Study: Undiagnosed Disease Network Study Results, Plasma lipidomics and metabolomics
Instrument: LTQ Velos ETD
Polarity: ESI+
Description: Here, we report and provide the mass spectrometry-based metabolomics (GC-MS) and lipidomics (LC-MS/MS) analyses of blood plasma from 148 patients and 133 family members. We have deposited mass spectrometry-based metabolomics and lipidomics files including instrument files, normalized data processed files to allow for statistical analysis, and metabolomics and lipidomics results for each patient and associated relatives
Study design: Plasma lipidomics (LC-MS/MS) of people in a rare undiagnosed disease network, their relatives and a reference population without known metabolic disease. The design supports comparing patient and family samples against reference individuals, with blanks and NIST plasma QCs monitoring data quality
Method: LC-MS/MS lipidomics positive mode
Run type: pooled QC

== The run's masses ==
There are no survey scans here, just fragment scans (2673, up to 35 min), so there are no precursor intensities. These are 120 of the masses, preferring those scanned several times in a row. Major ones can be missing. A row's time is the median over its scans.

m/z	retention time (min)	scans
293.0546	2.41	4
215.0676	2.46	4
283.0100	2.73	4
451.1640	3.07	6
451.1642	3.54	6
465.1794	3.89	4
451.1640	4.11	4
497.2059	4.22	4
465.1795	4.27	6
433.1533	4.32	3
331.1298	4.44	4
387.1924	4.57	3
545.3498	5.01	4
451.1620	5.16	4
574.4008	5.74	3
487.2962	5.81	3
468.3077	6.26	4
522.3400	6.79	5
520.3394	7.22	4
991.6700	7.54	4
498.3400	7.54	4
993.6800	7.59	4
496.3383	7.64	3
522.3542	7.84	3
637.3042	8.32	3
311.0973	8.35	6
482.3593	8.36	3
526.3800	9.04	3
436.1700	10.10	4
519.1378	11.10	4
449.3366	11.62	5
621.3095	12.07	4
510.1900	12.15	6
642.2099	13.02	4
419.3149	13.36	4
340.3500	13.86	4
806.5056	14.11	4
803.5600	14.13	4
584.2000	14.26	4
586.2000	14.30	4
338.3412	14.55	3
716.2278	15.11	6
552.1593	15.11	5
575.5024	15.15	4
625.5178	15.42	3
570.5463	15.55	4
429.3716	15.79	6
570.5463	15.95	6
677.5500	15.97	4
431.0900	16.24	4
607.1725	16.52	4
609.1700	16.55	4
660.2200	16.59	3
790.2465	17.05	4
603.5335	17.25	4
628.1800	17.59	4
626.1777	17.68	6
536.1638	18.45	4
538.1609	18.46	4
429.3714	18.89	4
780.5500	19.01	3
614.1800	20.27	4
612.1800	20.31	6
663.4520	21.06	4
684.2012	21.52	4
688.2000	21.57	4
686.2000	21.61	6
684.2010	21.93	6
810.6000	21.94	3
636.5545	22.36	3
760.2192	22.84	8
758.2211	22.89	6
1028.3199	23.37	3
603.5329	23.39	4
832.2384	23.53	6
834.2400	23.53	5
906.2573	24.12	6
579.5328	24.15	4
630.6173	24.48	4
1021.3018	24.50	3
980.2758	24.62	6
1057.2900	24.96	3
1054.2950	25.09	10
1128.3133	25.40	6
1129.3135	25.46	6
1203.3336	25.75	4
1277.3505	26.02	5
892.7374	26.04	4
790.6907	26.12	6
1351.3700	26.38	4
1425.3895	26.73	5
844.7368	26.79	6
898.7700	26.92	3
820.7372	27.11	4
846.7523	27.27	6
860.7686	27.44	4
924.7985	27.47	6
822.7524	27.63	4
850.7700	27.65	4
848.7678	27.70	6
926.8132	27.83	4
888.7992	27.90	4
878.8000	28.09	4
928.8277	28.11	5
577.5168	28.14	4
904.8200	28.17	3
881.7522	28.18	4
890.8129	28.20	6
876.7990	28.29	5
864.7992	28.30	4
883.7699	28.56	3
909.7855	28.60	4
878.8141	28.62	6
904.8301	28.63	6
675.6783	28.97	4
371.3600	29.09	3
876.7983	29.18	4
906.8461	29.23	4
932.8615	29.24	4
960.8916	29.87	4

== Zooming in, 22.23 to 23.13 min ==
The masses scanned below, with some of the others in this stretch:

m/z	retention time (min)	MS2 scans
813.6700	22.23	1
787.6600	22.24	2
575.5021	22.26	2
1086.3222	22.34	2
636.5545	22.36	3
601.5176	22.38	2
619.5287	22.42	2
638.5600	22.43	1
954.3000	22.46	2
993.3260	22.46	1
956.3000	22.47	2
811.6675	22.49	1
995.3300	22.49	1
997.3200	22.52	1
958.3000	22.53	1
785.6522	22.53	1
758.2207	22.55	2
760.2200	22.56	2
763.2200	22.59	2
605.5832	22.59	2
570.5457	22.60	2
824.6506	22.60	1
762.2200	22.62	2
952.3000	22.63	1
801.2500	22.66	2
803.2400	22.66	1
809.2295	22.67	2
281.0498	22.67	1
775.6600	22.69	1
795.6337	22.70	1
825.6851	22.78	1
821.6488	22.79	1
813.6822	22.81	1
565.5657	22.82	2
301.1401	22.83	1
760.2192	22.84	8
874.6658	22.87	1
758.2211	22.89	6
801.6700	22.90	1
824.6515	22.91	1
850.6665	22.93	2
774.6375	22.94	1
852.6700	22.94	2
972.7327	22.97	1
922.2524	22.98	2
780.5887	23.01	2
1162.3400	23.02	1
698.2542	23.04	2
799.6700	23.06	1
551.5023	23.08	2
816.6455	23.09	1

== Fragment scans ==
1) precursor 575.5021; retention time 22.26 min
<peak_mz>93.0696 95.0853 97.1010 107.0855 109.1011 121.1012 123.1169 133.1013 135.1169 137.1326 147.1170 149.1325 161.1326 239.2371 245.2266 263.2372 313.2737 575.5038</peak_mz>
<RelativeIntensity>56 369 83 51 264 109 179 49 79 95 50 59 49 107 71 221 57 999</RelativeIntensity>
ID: The ion is C37H67O4+. Class: Glycerolipids.

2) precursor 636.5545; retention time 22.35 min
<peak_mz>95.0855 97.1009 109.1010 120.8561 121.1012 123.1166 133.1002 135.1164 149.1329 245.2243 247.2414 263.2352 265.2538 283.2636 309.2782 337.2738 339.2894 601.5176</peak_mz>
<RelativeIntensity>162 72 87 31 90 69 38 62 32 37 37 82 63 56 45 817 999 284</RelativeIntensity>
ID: Fragments are those of a diacylglycerol. Mass fits DG 18:1_18:2, C39H70O5, as [M+NH4]+.

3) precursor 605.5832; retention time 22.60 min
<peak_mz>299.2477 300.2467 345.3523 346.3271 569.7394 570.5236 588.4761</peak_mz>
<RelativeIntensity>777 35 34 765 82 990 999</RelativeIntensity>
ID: Reads as inorganic or metal-containing ion. This scan alone may not settle the call.

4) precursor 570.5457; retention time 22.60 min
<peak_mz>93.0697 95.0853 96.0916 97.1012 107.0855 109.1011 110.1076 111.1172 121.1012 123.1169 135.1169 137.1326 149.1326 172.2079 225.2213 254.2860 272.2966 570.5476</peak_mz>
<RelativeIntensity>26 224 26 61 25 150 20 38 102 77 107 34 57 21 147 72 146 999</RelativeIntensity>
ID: Best ion formula, uncertain: C35H72NO4+. This scan alone may not settle the call.

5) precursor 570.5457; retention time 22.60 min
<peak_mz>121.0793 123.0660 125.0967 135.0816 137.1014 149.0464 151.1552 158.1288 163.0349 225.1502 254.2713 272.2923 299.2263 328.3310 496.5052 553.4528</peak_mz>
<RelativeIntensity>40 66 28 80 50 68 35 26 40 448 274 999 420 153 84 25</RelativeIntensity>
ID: Best ion formula, uncertain: C35H72NO4+. This scan alone may not settle the call.

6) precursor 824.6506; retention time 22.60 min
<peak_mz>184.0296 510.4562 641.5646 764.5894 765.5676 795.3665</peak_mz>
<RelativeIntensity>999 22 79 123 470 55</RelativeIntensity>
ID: The ion is C48H91NO7P+. Class: Glycerophospholipids. This scan alone may not settle the call.

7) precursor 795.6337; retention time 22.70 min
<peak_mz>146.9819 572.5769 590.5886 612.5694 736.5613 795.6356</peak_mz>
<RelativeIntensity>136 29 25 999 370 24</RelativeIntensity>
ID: Likely formula C44H89N2O6P ([M+Na]+, ion C44H89N2NaO6P+). Class: Sphingolipids.

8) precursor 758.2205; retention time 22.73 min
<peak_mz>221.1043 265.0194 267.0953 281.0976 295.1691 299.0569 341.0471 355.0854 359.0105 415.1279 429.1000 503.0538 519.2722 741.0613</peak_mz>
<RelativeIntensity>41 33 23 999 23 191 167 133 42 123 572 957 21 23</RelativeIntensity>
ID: Reads as siloxane background ion. This scan alone may not settle the call.

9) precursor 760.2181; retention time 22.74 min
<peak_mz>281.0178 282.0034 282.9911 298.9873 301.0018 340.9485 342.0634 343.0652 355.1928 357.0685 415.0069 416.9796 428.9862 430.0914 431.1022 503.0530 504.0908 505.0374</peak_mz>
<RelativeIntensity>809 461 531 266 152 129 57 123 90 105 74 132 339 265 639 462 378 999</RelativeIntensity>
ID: Reads as siloxane background ion. This scan alone may not settle the call.

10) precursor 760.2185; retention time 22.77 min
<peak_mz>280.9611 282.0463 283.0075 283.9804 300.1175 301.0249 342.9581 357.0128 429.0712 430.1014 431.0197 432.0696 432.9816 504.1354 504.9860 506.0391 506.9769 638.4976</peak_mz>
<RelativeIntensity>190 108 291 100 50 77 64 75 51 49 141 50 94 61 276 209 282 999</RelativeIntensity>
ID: Reads as siloxane background ion. This scan alone may not settle the call.

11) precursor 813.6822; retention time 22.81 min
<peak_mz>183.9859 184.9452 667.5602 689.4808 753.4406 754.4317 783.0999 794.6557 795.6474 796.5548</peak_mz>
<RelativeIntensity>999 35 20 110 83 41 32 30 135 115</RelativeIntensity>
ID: The ion is C47H94N2O6P+. This scan alone may not settle the call.

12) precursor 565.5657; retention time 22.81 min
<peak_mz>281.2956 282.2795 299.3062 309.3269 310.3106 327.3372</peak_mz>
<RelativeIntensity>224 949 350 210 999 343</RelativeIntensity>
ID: Likely N-[2-(hexadecanoylamino)ethyl]octadecanamide, CCCCCCCCCCCCCCCCCC(=O)NCCNC(=O)CCCCCCCCCCCCCCC or a close isomer (C36H72N2O2, [M+H]+). Class: Fatty Acyls.

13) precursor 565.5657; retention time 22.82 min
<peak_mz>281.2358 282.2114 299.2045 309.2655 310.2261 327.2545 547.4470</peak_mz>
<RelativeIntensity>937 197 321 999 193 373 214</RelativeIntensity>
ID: Tentatively N-[2-(hexadecanoylamino)ethyl]octadecanamide, CCCCCCCCCCCCCCCCCC(=O)NCCNC(=O)CCCCCCCCCCCCCCC or a related isomer (C36H72N2O2, [M+H]+). This scan alone may not settle the call.

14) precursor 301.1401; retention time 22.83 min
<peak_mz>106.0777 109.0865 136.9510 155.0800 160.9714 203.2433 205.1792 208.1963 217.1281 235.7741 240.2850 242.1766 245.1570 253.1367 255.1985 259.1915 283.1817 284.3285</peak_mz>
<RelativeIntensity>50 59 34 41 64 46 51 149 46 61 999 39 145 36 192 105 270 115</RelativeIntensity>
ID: Best ion formula, uncertain: C16H22NaO4+. This scan alone may not settle the call. Much of the strong signal is not assigned to this ion.

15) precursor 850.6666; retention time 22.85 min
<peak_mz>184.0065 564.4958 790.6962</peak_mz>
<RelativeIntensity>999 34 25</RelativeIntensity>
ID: Best ion formula, uncertain: C50H93NO7P+. This scan alone may not settle the call.

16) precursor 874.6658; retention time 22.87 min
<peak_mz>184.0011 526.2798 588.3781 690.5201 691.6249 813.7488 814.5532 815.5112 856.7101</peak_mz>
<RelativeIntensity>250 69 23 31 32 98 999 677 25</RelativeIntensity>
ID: Best ion formula, uncertain: C52H93NO7P+. This scan alone may not settle the call. Much of the strong signal is not assigned to this ion.

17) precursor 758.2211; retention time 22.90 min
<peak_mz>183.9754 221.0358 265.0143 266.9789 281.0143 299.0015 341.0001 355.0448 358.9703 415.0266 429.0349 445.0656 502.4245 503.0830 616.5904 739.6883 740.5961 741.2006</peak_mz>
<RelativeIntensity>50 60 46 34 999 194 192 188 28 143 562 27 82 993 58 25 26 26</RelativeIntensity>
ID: Reads as siloxane background ion. This scan alone may not settle the call.

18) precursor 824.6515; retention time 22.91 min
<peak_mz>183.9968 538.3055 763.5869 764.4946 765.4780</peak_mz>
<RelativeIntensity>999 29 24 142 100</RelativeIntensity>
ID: Best ion formula, uncertain: C48H91NO7P+. Much of the strong signal is not assigned to this ion.

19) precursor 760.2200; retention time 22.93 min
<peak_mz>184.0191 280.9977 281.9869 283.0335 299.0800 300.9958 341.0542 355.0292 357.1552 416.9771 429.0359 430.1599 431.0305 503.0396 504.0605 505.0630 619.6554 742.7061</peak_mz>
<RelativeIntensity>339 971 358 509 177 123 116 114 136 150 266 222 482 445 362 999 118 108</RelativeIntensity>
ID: Reads as siloxane background ion. This scan alone may not settle the call.

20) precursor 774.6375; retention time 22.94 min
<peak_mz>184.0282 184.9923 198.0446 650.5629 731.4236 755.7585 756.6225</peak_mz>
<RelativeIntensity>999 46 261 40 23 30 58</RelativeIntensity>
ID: Best ion formula, uncertain: C44H89NO7P+. This scan alone may not settle the call.

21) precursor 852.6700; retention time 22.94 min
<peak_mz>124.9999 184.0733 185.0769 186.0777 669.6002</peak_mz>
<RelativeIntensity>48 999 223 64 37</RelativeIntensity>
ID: Probably PC O-42:5, C50H92NO7P, as [M+H]+. The selected precursor is its M+2 isotope peak.

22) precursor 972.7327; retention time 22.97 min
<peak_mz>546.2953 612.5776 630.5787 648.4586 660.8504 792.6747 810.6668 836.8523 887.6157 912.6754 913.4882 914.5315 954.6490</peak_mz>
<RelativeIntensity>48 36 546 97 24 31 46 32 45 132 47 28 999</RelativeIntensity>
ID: The ion is C54H102NO13+. This scan alone may not settle the call. Much of the strong signal is not assigned to this ion.

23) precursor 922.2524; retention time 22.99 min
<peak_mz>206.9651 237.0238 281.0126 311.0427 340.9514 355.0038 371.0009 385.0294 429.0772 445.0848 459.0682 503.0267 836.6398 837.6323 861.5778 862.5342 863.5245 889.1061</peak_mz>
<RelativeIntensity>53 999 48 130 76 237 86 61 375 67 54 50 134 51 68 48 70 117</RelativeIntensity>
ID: Reads as siloxane background ion. This scan alone may not settle the call.

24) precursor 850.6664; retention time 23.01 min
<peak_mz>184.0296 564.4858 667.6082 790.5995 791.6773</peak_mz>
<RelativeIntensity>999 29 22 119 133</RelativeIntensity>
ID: Best ion formula, uncertain: C50H93NO7P+. This scan alone may not settle the call.

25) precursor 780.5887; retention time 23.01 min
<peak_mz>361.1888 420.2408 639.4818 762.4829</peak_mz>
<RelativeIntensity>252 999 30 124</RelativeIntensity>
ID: A weak lead: PE 40:3, C45H84NO8P, [M+H-H2O]+. This scan alone may not settle the call.

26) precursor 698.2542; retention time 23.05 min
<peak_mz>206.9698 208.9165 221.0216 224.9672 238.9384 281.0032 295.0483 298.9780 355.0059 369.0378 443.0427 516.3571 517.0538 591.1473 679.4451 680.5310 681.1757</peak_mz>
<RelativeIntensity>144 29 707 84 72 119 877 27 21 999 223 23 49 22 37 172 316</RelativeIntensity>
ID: Reads as siloxane background ion. This scan alone may not settle the call.

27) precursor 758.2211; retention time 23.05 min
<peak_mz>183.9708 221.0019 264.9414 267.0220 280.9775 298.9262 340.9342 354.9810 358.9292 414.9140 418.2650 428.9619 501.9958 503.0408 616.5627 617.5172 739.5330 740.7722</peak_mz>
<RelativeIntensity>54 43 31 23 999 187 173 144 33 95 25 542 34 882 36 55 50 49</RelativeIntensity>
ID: Reads as siloxane background ion. This scan alone may not settle the call.

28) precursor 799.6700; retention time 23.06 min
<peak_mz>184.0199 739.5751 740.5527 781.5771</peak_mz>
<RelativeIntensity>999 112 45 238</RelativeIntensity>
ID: Best ion formula, uncertain: C46H92N2O6P+. This scan alone may not settle the call.

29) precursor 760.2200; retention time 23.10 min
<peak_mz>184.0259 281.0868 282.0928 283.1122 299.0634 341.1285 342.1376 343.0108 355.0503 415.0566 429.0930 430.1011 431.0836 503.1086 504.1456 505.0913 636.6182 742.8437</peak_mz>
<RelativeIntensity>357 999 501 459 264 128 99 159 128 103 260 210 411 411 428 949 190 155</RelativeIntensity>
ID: Reads as siloxane background ion. This scan alone may not settle the call.

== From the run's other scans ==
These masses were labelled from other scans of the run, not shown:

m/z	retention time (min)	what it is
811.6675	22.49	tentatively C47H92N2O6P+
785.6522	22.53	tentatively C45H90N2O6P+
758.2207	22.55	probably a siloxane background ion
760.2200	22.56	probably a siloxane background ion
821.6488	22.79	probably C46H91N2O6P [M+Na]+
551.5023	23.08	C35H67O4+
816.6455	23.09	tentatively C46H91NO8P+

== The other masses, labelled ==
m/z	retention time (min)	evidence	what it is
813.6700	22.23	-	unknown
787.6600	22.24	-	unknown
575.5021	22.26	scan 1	C37H67O4+
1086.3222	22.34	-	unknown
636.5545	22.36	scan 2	DG 18:1_18:2, C39H70O5 [M+NH4]+
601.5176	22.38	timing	probably [M+H-H2O]+ of the molecule that gives 636.5545 (DG 18:1_18:2)
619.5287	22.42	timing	probably [M+H]+ of the molecule that gives 636.5545 (DG 18:1_18:2)
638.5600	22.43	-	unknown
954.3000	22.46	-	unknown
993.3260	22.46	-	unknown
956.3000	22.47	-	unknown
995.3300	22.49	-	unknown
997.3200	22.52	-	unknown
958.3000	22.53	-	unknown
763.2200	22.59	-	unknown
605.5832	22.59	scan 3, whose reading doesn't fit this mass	unknown
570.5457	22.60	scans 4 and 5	tentatively C35H72NO4+
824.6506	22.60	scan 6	probably C48H91NO7P+
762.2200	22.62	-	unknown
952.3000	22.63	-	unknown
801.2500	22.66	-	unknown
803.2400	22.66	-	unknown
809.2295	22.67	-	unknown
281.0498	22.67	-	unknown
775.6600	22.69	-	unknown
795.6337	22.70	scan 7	probably C44H89N2O6P [M+Na]+
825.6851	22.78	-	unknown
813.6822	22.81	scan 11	probably C47H94N2O6P+
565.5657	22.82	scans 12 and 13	likely N-[2-(hexadecanoylamino)ethyl]octadecanamide or an isomer, C36H72N2O2 [M+H]+, usually a lab contaminant
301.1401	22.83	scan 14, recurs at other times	tentatively C16H22NaO4+ (the spectrum may be mixed) (perhaps background, or a peak's tail)
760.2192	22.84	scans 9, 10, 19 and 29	probably a siloxane background ion
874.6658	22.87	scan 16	tentatively C52H93NO7P+ (the spectrum may be mixed)
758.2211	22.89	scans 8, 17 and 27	probably a siloxane background ion
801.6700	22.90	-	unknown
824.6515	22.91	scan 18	tentatively C48H91NO7P+ (the spectrum may be mixed)
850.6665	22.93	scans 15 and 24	tentatively C50H93NO7P+
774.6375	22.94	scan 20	tentatively C44H89NO7P+
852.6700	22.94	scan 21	perhaps an isotope peak of C50H93NO7P+
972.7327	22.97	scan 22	probably C54H102NO13+ (the spectrum may be mixed)
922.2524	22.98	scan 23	probably a siloxane background ion
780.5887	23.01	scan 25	tentatively PE 40:3, C45H84NO8P [M+H-H2O]+
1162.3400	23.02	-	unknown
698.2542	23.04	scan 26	probably a siloxane background ion
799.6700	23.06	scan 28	tentatively C46H92N2O6P+

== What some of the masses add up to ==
- At 22.36 min, 3 masses probably come from one molecule, DG 18:1_18:2 (C39H70O5): 636.5545 [M+NH4]+, 619.5287 [M+H]+ and 601.5176 [M+H-H2O]+.